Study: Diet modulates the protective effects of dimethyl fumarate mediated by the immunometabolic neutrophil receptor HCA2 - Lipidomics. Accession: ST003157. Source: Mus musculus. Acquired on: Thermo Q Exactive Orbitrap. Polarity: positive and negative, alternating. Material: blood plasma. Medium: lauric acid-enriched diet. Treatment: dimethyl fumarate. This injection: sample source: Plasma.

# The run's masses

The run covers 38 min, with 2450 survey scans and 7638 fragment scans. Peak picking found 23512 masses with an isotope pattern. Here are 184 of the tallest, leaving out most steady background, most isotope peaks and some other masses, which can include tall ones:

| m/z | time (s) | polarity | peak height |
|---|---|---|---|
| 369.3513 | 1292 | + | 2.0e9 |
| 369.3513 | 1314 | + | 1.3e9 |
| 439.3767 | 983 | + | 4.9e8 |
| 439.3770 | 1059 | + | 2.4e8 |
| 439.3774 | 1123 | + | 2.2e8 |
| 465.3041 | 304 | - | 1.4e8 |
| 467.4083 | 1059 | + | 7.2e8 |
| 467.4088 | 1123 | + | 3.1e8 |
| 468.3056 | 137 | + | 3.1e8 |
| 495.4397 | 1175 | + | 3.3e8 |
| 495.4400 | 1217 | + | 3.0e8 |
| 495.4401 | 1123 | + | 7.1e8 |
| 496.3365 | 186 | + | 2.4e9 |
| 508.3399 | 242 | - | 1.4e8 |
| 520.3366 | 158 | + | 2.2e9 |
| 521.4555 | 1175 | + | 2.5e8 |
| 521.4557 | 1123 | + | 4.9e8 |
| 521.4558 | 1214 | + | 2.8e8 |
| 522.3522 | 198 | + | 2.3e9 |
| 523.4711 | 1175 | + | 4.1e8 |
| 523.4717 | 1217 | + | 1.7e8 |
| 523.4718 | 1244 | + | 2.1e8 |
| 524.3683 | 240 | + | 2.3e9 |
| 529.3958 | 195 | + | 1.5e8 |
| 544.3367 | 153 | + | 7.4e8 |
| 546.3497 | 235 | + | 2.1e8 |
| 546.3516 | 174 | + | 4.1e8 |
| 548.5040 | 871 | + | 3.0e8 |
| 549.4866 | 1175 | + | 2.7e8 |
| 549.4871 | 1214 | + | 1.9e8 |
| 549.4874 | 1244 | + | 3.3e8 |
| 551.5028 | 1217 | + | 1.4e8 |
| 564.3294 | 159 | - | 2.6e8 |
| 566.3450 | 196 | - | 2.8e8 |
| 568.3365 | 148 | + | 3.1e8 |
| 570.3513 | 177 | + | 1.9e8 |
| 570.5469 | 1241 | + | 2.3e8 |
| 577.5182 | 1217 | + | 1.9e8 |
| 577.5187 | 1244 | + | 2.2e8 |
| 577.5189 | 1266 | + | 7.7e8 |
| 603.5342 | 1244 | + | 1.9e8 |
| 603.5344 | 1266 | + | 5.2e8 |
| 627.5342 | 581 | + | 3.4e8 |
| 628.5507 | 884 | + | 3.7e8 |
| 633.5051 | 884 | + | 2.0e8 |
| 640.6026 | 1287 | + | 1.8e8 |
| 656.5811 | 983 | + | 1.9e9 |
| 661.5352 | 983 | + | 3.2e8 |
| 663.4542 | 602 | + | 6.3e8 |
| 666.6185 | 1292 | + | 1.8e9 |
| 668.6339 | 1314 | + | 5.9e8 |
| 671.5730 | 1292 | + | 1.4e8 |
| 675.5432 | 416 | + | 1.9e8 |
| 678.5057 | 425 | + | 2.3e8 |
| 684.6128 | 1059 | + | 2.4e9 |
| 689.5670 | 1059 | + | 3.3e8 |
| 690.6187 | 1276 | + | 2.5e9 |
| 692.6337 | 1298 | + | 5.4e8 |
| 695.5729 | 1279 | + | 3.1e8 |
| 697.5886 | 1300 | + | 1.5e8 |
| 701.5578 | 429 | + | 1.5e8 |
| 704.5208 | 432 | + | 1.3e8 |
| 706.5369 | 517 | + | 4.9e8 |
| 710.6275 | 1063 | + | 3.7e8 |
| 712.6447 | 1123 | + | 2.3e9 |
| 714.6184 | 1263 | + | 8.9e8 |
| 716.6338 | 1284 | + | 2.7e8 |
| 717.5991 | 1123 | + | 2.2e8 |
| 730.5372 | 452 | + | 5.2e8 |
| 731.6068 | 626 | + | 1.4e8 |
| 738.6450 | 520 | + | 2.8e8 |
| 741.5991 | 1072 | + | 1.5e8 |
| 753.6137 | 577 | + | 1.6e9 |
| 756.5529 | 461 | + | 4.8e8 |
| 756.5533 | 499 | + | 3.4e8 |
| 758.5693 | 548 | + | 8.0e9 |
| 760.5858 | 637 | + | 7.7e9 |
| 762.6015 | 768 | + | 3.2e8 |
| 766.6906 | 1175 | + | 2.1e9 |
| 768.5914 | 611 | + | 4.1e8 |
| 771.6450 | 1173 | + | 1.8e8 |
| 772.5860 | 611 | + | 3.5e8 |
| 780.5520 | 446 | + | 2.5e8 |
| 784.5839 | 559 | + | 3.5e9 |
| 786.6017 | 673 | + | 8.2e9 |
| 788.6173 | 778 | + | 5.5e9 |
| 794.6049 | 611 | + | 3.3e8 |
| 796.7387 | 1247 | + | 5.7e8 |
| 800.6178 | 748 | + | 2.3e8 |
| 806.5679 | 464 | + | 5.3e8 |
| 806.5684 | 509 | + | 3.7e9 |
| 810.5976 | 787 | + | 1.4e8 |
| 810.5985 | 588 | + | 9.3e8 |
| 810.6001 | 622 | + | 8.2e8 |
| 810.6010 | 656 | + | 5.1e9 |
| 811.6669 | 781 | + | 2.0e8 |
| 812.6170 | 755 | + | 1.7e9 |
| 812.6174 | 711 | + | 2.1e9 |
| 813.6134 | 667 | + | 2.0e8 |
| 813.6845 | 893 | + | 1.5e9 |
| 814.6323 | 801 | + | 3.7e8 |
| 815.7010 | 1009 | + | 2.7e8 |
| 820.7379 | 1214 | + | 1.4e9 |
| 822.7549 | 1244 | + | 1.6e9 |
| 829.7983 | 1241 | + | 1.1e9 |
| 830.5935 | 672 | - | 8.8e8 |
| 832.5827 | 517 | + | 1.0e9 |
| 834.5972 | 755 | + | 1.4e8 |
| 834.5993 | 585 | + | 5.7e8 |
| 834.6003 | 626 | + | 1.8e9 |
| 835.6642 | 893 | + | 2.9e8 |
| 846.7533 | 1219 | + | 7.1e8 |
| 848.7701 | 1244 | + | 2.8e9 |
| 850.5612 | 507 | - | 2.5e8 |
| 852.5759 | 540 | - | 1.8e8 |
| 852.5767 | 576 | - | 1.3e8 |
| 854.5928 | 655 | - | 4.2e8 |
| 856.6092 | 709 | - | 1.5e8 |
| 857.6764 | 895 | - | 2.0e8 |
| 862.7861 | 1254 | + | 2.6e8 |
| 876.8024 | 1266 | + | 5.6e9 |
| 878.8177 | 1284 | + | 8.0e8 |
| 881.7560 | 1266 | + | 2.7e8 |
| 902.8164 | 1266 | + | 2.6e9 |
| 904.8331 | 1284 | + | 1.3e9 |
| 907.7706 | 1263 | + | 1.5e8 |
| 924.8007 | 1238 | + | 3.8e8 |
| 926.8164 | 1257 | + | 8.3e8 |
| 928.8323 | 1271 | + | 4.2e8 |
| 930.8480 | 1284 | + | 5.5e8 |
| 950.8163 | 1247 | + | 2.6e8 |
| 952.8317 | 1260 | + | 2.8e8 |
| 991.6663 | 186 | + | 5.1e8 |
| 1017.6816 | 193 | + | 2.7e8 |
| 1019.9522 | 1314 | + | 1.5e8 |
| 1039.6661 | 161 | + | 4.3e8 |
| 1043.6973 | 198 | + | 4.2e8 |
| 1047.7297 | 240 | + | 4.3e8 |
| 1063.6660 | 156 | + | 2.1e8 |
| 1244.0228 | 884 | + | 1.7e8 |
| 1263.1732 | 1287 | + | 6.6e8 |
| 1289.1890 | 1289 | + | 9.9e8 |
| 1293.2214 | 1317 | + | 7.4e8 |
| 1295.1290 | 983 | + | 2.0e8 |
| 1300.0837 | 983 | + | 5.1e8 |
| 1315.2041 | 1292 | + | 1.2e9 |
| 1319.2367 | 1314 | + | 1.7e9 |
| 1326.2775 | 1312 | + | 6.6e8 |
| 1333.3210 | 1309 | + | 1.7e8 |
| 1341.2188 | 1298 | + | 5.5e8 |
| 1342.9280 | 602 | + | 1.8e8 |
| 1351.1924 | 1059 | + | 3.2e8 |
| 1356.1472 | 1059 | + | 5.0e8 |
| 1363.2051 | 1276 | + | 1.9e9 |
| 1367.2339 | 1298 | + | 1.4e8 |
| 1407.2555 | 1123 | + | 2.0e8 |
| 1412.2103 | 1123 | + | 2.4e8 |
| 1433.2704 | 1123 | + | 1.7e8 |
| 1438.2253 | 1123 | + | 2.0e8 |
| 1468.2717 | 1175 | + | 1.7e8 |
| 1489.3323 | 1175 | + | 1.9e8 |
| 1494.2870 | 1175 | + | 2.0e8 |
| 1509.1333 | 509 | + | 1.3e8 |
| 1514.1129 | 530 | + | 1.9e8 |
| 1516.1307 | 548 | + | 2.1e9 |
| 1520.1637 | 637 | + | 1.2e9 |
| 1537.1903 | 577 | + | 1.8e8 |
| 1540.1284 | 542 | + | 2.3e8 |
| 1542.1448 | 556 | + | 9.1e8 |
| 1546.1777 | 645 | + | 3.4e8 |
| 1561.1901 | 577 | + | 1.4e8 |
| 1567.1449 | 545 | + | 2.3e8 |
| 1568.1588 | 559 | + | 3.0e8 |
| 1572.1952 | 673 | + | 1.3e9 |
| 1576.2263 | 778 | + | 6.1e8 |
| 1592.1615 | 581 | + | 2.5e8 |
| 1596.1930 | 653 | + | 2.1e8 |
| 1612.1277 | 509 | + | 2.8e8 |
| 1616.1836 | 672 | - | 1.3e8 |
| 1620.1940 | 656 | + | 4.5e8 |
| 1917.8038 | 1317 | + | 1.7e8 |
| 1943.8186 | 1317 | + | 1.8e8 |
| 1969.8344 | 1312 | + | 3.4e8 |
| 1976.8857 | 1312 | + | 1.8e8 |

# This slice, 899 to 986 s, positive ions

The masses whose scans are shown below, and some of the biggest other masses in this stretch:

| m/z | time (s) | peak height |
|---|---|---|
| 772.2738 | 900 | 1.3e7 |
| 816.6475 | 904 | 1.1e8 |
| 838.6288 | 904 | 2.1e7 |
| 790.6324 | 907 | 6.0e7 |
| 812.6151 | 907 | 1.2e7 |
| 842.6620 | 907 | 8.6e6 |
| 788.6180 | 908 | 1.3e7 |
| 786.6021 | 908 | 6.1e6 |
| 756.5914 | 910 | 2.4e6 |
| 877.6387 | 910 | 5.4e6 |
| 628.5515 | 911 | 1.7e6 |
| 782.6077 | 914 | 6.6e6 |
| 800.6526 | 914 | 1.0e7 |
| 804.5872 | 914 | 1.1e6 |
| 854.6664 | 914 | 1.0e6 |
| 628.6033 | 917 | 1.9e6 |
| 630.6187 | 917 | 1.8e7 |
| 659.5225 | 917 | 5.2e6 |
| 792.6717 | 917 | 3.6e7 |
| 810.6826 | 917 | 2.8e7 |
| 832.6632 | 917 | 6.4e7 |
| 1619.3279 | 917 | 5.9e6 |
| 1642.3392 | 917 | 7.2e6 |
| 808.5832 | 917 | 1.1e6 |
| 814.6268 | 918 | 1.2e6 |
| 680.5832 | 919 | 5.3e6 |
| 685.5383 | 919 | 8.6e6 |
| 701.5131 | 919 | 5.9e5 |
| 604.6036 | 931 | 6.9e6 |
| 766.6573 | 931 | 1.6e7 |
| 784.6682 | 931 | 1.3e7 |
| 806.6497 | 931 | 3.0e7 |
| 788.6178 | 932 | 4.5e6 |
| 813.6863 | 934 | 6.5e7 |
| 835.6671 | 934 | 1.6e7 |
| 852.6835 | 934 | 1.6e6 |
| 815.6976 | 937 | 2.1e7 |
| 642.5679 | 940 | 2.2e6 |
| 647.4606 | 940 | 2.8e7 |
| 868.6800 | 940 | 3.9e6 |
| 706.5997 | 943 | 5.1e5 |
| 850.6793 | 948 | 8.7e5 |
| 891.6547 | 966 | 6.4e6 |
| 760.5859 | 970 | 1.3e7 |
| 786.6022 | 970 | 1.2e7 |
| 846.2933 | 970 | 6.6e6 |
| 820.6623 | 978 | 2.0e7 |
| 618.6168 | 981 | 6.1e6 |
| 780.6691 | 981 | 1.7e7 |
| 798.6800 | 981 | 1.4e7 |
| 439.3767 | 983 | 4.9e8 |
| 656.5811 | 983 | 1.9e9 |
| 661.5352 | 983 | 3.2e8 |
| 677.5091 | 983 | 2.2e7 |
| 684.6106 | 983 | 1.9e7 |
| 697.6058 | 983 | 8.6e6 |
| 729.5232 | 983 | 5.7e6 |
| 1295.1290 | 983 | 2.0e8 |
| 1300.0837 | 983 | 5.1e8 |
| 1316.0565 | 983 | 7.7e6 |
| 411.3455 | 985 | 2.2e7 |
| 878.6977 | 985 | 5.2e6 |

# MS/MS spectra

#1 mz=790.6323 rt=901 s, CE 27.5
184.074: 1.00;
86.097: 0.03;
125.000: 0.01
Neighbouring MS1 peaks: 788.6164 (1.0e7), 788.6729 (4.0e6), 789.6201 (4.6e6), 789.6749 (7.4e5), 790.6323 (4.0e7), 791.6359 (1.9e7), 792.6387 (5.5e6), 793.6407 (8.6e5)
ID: Composition C44H89NO8P+; not identified further. Confidence 1.00. Likely class: Glycerophospholipids.
Annotated peaks: 184.074 = C5H15NO4P+

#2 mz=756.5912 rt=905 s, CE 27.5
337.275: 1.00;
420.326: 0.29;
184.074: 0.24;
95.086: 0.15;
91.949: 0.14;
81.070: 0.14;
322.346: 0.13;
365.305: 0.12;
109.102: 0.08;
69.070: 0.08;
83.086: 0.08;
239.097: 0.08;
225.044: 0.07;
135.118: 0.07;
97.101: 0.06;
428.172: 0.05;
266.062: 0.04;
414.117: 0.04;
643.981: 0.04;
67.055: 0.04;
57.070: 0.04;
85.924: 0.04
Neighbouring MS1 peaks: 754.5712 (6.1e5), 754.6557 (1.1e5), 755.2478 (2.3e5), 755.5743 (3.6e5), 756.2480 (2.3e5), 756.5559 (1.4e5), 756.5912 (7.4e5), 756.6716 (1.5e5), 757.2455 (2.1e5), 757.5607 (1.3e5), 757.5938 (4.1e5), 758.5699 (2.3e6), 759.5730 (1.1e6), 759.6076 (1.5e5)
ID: Composition C43H83NO7P+; not identified further. Confidence 1.00. Likely class: Glycerophospholipids.
Annotated peaks: 420.326 = C22H47NO4P+; 365.305 = C23H41O3+; 337.275 = C21H37O3+; 322.346 = C22H44N+; 184.074 = C5H15NO4P+; 135.118 = C10H15+; 109.102 = C8H13+; 97.101 = C7H13+; 95.086 = C7H11+; 83.086 = C6H11+; 81.070 = C6H9+; 69.070 = C5H9+; 67.055 = C5H7+; 57.070 = C4H9+

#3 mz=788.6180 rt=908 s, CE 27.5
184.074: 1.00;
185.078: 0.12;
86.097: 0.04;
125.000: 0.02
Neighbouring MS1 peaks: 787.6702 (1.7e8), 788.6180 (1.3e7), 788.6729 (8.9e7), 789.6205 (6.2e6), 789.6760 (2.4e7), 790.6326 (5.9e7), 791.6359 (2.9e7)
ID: Ion C44H87NO8P+, likely [M+H]+ of C44H86NO8P; structure open. Confidence 0.99. Likely class: Glycerophospholipids.
Annotated peaks: 184.074 = C5H15NO4P+

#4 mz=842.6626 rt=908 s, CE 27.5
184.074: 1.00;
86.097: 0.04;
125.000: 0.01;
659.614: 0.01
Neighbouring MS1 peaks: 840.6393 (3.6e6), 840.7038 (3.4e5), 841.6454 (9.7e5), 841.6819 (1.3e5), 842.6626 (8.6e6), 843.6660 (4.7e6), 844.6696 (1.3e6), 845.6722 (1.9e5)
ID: Ion C48H93NO8P+, likely [M+H]+ of C48H92NO8P; structure open. Confidence 1.00. Likely class: Glycerophospholipids.
Annotated peaks: 184.074 = C5H15NO4P+

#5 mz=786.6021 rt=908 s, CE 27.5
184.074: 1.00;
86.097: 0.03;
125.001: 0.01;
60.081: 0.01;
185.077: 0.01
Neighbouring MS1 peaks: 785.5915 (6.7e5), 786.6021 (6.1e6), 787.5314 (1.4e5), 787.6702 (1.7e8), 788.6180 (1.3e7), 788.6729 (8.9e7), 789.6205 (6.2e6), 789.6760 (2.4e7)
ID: phosphatidylcholine; PC 36:2; C44H84NO8P; [M+H]+.
Annotated peaks: 184.074 = C5H15NO4P+

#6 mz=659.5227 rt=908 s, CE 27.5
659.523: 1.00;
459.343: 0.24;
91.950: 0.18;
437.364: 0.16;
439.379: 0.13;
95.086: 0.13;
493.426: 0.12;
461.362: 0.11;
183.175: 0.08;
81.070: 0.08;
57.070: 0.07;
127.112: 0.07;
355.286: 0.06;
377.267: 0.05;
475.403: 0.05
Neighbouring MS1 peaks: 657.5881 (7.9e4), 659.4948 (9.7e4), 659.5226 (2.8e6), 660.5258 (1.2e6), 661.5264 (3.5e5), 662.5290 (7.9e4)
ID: Ion formula probably C39H72NaO6+.
Annotated peaks: 659.523 = precursor; 475.403 = C27H55O6+ (C12H17Na lost); 459.343 = C27H48NaO4+; 355.286 = C21H39O4+; 183.175 = C12H23O+; 127.112 = C8H15O+; 95.086 = C7H11+; 81.070 = C6H9+; 57.070 = C4H9+

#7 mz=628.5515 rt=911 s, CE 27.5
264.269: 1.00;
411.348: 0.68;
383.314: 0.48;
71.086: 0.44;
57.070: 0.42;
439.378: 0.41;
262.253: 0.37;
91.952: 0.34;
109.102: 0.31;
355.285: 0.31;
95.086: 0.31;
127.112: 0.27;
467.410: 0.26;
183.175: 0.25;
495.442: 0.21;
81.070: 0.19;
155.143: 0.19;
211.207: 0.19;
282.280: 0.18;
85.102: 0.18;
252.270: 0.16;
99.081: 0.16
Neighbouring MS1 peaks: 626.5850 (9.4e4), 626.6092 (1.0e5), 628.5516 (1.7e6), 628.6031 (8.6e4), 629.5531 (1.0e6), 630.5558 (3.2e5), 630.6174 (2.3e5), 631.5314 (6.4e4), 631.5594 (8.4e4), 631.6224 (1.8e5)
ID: Composition C37H74NO6+; not identified further. Confidence 0.99. Likely class: Glycerolipids.
Annotated peaks: 495.442 = C31H59O4+ (C6H15NO2 lost); 467.410 = C29H55O4+ (C8H19NO2 lost); 439.378 = C27H51O4+ (C10H23NO2 lost); 411.348 = C25H47O4+; 383.314 = C23H43O4+; 355.285 = C21H39O4+; 282.280 = C18H36NO+; 264.269 = C18H34N+; 262.253 = C18H32N+; 252.270 = C17H34N+; 211.207 = C14H27O+; 183.175 = C12H23O+; 155.143 = C10H19O+; 127.112 = C8H15O+; 109.102 = C8H13+; 99.081 = C6H11O+; 95.086 = C7H11+; 85.102 = C6H13+; 81.070 = C6H9+; 71.086 = C5H11+; 57.070 = C4H9+

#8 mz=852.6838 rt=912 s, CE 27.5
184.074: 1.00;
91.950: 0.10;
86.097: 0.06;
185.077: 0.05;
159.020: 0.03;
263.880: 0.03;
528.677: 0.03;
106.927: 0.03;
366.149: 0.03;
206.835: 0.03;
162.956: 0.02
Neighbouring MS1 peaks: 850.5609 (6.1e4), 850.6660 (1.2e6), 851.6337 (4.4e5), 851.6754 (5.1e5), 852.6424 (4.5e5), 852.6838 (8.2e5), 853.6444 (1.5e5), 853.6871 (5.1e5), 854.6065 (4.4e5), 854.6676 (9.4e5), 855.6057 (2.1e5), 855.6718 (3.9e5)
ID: [M+H]+ of PC O-42:4, C50H94NO7P (rule-based lipid annotation).
Annotated peaks: 184.074 = C5H15NO4P+; 86.097 = C5H12N+

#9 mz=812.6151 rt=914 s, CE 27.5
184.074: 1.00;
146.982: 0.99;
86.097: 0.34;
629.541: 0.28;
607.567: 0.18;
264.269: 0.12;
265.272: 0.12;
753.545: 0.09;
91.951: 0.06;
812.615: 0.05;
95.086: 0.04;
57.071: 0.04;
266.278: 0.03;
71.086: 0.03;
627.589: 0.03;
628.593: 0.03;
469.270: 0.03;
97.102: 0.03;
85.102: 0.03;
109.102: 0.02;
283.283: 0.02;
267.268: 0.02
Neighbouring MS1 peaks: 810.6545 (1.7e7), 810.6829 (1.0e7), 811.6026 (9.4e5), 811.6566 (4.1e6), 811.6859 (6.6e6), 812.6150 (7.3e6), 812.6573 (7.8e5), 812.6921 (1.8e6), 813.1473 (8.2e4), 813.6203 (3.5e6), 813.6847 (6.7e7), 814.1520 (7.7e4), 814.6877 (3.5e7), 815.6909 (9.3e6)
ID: Composition C44H88NNaO8P+; not identified further. Confidence 0.97. Likely class: Glycerophospholipids. Another ion of the same compound would help confirm this.
Annotated peaks: 812.615 = precursor; 753.545 = C41H79NaO8P+ (C3H9N lost); 146.982 = C2H5NaO4P+; 95.086 = C7H11+; 86.097 = C5H12N+

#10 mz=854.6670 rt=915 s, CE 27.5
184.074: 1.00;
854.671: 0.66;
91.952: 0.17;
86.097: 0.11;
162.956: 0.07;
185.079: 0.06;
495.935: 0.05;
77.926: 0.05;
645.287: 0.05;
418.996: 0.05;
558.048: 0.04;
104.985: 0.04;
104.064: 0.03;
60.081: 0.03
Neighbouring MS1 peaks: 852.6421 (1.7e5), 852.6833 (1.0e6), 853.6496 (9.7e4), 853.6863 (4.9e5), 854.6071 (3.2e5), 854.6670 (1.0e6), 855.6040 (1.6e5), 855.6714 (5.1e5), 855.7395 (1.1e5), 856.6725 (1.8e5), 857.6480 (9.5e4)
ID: Formula only (level 4): ion C49H93NO8P+; adduct uncertain.
Annotated peaks: 854.671 = precursor; 184.074 = C5H15NO4P+; 86.097 = C5H12N+

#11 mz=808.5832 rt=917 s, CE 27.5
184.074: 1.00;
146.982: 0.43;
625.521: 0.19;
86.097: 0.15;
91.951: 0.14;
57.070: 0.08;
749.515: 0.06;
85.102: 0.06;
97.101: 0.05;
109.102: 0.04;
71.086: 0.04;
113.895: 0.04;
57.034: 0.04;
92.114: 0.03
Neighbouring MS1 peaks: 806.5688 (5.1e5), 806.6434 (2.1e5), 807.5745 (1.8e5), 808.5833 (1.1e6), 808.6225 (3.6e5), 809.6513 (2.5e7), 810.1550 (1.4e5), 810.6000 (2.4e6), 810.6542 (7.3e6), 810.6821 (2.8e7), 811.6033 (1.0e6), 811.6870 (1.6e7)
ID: Composition C44H84NNaO8P+; not identified further. Confidence 0.96. Likely class: Glycerophospholipids. Another ion of the same compound would help confirm this.
Annotated peaks: 749.515 = C41H75NaO8P+ (C3H9N lost); 146.982 = C2H5NaO4P+; 109.102 = C8H13+; 97.101 = C7H13+; 86.097 = C5H12N+; 85.102 = C6H13+; 71.086 = C5H11+; 57.070 = C4H9+

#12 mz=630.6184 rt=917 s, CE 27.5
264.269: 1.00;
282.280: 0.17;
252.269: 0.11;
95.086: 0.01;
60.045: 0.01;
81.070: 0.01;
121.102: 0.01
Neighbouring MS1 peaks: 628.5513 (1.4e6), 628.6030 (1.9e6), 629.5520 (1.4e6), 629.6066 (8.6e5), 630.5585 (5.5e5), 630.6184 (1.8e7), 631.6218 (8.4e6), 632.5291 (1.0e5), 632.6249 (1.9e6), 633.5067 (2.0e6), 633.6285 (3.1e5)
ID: Cer 18:1;O2/24:1, C42H81NO3, [M+H-H2O]+; ceramide by its class-specific fragments.
Annotated peaks: 282.280 = C18H36NO+; 264.269 = C18H34N+; 252.269 = C17H34N+

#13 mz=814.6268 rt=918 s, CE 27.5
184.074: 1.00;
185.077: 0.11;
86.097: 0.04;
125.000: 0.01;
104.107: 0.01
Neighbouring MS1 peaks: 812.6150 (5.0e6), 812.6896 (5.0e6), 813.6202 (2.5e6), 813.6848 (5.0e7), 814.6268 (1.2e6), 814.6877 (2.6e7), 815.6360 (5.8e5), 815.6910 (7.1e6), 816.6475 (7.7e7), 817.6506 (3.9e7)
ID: Ion C46H89NO8P+, likely [M+H]+ of C46H88NO8P; structure open. Confidence 0.99. Likely class: Glycerophospholipids.
Annotated peaks: 184.074 = C5H15NO4P+; 86.097 = C5H12N+

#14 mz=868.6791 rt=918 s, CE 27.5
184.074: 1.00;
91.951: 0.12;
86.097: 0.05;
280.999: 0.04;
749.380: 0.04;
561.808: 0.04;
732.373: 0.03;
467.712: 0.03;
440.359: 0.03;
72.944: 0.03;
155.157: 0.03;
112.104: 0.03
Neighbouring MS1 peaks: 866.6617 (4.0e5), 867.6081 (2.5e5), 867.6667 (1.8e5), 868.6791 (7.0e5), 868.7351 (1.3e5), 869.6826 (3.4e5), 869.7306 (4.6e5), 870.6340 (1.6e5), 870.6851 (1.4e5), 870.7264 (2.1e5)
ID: [M+H]+ of PC 42:3, C50H94NO8P (rule-based lipid annotation).
Annotated peaks: 184.074 = C5H15NO4P+; 86.097 = C5H12N+

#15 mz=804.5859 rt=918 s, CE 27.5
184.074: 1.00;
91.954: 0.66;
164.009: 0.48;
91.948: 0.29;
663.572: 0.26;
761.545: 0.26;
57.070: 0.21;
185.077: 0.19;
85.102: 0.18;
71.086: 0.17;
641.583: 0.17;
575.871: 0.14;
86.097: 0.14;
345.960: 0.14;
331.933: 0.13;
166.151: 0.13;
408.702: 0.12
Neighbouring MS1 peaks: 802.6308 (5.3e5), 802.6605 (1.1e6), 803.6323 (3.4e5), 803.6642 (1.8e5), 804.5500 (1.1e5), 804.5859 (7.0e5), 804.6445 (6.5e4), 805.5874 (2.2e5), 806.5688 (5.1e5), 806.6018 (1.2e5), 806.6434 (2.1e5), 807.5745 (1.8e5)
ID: Formula only (level 4): ion C47H83NO7P+; adduct uncertain.
Annotated peaks: 761.545 = C45H78O7P+ (C2H5N lost); 184.074 = C5H15NO4P+; 86.097 = C5H12N+; 85.102 = C6H13+; 71.086 = C5H11+; 57.070 = C4H9+

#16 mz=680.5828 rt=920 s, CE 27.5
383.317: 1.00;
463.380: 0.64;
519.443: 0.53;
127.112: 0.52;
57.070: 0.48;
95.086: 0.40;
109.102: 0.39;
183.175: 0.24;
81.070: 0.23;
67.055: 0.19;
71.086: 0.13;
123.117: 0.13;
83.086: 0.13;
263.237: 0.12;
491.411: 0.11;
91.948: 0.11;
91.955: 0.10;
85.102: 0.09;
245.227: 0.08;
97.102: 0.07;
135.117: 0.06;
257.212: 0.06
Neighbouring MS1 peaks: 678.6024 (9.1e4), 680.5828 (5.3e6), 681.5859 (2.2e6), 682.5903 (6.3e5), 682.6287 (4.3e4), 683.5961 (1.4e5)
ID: triacylglycerol; TG 38:2; C41H74O6; [M+NH4]+.
Annotated peaks: 519.443 = C33H59O4+ (C8H19NO2 lost); 491.411 = C31H55O4+ (C10H23NO2 lost); 463.380 = C29H51O4+; 383.317 = C23H43O4+; 263.237 = C18H31O+; 257.212 = C15H29O3+; 245.227 = C18H29+; 183.175 = C12H23O+; 135.117 = C10H15+; 127.112 = C8H15O+; 123.117 = C9H15+; 109.102 = C8H13+; 97.102 = C7H13+; 95.086 = C7H11+; 85.102 = C6H13+; 83.086 = C6H11+; 81.070 = C6H9+; 71.086 = C5H11+; 67.055 = C5H7+; 57.070 = C4H9+

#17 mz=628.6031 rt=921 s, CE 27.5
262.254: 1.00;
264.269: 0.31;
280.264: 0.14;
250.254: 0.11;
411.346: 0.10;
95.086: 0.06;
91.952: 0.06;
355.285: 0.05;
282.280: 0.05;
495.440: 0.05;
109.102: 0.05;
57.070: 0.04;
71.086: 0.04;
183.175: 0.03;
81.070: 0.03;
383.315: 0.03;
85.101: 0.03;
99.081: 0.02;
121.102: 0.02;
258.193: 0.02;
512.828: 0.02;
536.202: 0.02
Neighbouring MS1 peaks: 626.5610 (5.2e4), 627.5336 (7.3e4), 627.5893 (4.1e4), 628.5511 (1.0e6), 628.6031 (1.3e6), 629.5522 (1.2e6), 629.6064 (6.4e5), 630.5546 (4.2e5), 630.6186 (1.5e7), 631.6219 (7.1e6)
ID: Level 3: Cer 42:3;O2 | C42H79NO3 | [M+H-H2O]+.
Annotated peaks: 282.280 = C18H36NO+; 280.264 = C18H34NO+; 264.269 = C18H34N+; 262.254 = C18H32N+; 250.254 = C17H32N+; 109.102 = C8H13+; 95.086 = C7H11+; 71.086 = C5H11+; 57.070 = C4H9+

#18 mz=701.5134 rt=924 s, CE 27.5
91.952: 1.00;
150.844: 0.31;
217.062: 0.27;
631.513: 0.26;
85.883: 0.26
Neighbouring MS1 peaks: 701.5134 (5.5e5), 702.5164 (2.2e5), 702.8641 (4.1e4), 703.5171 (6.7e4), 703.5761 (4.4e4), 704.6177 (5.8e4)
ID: Comes out with scan 16, and the two masses fit one molecule, C41H74O6, as [M+NH4]+ there and [M+K]+ here. So this ion is probably C41H74KO6+.

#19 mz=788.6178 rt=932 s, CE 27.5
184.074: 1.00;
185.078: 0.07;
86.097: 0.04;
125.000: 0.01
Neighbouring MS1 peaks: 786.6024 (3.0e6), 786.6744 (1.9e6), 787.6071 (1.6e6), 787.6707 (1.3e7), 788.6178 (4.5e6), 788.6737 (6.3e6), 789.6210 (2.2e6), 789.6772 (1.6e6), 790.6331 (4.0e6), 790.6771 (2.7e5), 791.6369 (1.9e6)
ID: Ion C44H87NO8P+, likely [M+H]+ of C44H86NO8P; structure open. Confidence 0.99. Likely class: Glycerophospholipids.
Annotated peaks: 184.074 = C5H15NO4P+

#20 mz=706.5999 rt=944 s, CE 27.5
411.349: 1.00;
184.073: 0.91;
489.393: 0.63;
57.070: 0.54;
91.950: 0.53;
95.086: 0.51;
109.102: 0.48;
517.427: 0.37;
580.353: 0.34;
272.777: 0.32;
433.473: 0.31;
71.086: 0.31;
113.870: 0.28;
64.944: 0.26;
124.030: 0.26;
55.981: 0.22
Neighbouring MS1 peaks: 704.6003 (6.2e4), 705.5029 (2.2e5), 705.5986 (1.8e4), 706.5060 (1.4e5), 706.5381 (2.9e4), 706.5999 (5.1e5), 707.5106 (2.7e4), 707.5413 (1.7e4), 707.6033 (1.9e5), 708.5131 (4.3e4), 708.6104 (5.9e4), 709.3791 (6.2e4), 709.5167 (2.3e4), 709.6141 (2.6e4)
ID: Level 3: TG 40:3 | C43H76O6 | [M+NH4]+.
Annotated peaks: 517.427 = C33H57O4+ (C10H23NO2 lost); 489.393 = C31H53O4+; 411.349 = C25H47O4+; 109.102 = C8H13+; 95.086 = C7H11+; 71.086 = C5H11+; 57.070 = C4H9+

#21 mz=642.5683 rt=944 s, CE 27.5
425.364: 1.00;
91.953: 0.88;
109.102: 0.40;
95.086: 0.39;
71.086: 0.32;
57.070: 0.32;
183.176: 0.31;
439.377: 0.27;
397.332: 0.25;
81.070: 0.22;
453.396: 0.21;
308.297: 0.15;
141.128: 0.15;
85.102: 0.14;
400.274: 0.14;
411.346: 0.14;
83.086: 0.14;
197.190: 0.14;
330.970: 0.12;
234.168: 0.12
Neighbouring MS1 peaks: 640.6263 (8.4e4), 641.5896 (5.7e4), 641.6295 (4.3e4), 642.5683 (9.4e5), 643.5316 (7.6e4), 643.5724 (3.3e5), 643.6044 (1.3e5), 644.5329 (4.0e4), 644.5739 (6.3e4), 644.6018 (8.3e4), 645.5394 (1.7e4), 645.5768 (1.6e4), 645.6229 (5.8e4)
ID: Lipid: TG 35:0 (C38H72O6, [M+NH4]+).
Annotated peaks: 453.396 = C28H53O4+ (C10H23NO2 lost); 439.377 = C27H51O4+; 425.364 = C26H49O4+; 411.346 = C25H47O4+; 397.332 = C24H45O4+; 308.297 = C20H38NO+; 197.190 = C13H25O+; 183.176 = C12H23O+; 141.128 = C9H17O+; 109.102 = C8H13+; 95.086 = C7H11+; 85.102 = C6H13+; 83.086 = C6H11+; 81.070 = C6H9+; 71.086 = C5H11+; 57.070 = C4H9+

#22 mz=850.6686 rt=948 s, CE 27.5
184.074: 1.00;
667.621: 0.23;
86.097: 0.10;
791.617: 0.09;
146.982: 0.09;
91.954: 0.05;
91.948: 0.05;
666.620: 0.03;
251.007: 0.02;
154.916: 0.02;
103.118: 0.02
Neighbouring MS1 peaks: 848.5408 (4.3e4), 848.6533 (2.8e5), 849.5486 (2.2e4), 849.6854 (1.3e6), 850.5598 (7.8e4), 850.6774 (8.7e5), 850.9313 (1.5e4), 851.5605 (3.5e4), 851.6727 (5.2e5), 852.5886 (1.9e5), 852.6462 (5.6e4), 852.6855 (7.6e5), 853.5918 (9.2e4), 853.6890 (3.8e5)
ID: Lipid PC O-42:5 (C50H92NO7P, [M+H]+); chains and positions are not fixed. Confidence 0.93.
Annotated peaks: 184.074 = C5H15NO4P+; 86.097 = C5H12N+

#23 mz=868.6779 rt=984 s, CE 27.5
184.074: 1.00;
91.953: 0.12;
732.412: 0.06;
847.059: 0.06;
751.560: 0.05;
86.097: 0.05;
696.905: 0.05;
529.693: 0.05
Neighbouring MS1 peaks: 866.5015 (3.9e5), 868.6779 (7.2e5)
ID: [M+H]+ of PC 42:3, C50H94NO8P (rule-based lipid annotation).
Annotated peaks: 184.074 = C5H15NO4P+; 86.097 = C5H12N+

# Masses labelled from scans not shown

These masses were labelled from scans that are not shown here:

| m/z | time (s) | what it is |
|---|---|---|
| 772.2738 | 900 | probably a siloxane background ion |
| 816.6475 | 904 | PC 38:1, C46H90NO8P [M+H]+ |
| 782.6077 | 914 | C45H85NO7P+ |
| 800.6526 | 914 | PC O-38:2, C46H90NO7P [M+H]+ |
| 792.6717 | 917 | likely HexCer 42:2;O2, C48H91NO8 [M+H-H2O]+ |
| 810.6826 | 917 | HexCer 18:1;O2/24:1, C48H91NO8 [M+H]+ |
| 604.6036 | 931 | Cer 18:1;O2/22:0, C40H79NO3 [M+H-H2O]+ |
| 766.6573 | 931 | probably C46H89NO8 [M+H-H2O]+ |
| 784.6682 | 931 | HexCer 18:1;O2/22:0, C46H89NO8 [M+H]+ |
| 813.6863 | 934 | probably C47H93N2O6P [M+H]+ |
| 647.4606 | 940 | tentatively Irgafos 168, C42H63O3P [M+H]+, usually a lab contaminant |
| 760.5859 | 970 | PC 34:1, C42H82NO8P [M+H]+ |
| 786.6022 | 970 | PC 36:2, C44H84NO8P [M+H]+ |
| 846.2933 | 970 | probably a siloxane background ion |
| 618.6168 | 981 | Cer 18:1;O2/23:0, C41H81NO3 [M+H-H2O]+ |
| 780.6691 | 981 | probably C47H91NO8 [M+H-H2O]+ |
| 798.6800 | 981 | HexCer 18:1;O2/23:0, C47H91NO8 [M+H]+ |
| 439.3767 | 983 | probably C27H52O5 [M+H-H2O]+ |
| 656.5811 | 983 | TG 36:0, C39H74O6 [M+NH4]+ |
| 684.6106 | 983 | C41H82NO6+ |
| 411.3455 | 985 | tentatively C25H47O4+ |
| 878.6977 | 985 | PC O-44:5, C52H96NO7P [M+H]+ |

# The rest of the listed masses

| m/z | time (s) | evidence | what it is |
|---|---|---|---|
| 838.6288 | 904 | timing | probably [M+Na]+ of the molecule that gives 816.6475 (PC 38:1) |
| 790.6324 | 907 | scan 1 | C44H89NO8P+ |
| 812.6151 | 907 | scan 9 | probably C44H88NNaO8P+ |
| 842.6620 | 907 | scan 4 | probably C48H92NO8P [M+H]+ |
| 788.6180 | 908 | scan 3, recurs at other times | probably C44H86NO8P [M+H]+ (perhaps background, or a peak's tail) |
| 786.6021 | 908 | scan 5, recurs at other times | PC 36:2, C44H84NO8P [M+H]+ (perhaps background, or a peak's tail) |
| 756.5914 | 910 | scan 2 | C43H83NO7P+ |
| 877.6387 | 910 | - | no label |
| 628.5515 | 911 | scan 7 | C37H74NO6+ |
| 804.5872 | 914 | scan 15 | C47H83NO7P+ |
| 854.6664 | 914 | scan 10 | C49H93NO8P+ |
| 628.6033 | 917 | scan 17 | Cer 42:3;O2, C42H79NO3 [M+H-H2O]+ |
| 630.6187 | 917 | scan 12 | Cer 18:1;O2/24:1, C42H81NO3 [M+H-H2O]+ |
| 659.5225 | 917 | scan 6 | tentatively C39H72NaO6+ |
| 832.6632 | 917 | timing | probably [M+Na]+ of the molecule that gives 810.6826 (HexCer 18:1;O2/24:1) |
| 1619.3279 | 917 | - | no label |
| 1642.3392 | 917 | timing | probably [2M+Na]+ of the molecule that gives 810.6826 (HexCer 18:1;O2/24:1) |
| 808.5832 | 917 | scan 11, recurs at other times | probably C44H84NNaO8P+ (perhaps background, or a peak's tail) |
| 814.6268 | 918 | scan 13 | probably C46H88NO8P [M+H]+ |
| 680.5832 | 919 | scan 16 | TG 38:2, C41H74O6 [M+NH4]+ |
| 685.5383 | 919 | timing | probably [M+Na]+ of the molecule that gives 680.5832 (TG 38:2) |
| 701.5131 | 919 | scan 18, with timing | probably [M+K]+ of the molecule that gives 680.5832 (TG 38:2) |
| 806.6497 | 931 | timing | probably [M+Na]+ of the molecule that gives 784.6682 (HexCer 18:1;O2/22:0) |
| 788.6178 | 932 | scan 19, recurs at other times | probably C44H86NO8P [M+H]+ (perhaps background, or a peak's tail) |
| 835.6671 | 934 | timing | probably [M+Na]+ of the molecule that gives 813.6863 (C47H93N2O6P) |
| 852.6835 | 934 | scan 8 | PC O-42:4, C50H94NO7P [M+H]+ |
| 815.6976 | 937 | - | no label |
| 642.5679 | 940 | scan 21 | TG 35:0, C38H72O6 [M+NH4]+ |
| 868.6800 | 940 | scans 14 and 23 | PC 42:3, C50H94NO8P [M+H]+ |
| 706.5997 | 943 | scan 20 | TG 40:3, C43H76O6 [M+NH4]+ |
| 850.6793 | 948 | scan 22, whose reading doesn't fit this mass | no label |
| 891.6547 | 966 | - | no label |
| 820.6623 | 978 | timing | probably [M+Na]+ of the molecule that gives 798.6800 (HexCer 18:1;O2/23:0) |
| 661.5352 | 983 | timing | probably [M+Na]+ of the molecule that gives 656.5811 (TG 36:0) |
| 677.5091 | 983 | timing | probably [M+K]+ of the molecule that gives 656.5811 (TG 36:0) |
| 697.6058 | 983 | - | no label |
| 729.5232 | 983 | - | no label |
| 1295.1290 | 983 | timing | probably [2M+NH4]+ of the molecule that gives 656.5811 (TG 36:0) |
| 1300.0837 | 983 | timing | probably [2M+Na]+ of the molecule that gives 656.5811 (TG 36:0) |
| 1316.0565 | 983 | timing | probably [2M+K]+ of the molecule that gives 656.5811 (TG 36:0) |

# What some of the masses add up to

- At 904 s, 2 masses probably come from one molecule, PC 38:1 (C46H90NO8P): 816.6475 [M+H]+ and 838.6288 [M+Na]+.
- At 917 s, 3 masses probably come from one molecule, HexCer 18:1;O2/24:1 (C48H91NO8): 810.6826 [M+H]+, 832.6632 [M+Na]+ and 1642.3392 [2M+Na]+.
- At 919 s, 3 masses probably come from one molecule, TG 38:2 (C41H74O6): 680.5832 [M+NH4]+, 685.5383 [M+Na]+ and 701.5131 [M+K]+.
- At 931 s, 2 masses probably come from one molecule, HexCer 18:1;O2/22:0 (C46H89NO8): 784.6682 [M+H]+ and 806.6497 [M+Na]+.
- At 934 s, 2 masses probably come from one molecule, C47H93N2O6P: 813.6863 [M+H]+ and 835.6671 [M+Na]+.
- At 981 s, 2 masses probably come from one molecule, HexCer 18:1;O2/23:0 (C47H91NO8): 798.6800 [M+H]+ and 820.6623 [M+Na]+.
- At 983 s, 6 masses probably come from one molecule, TG 36:0 (C39H74O6): 656.5811 [M+NH4]+, 661.5352 [M+Na]+, 677.5091 [M+K]+, 1300.0837 [2M+Na]+, 1295.1290 [2M+NH4]+ and 1316.0565 [2M+K]+.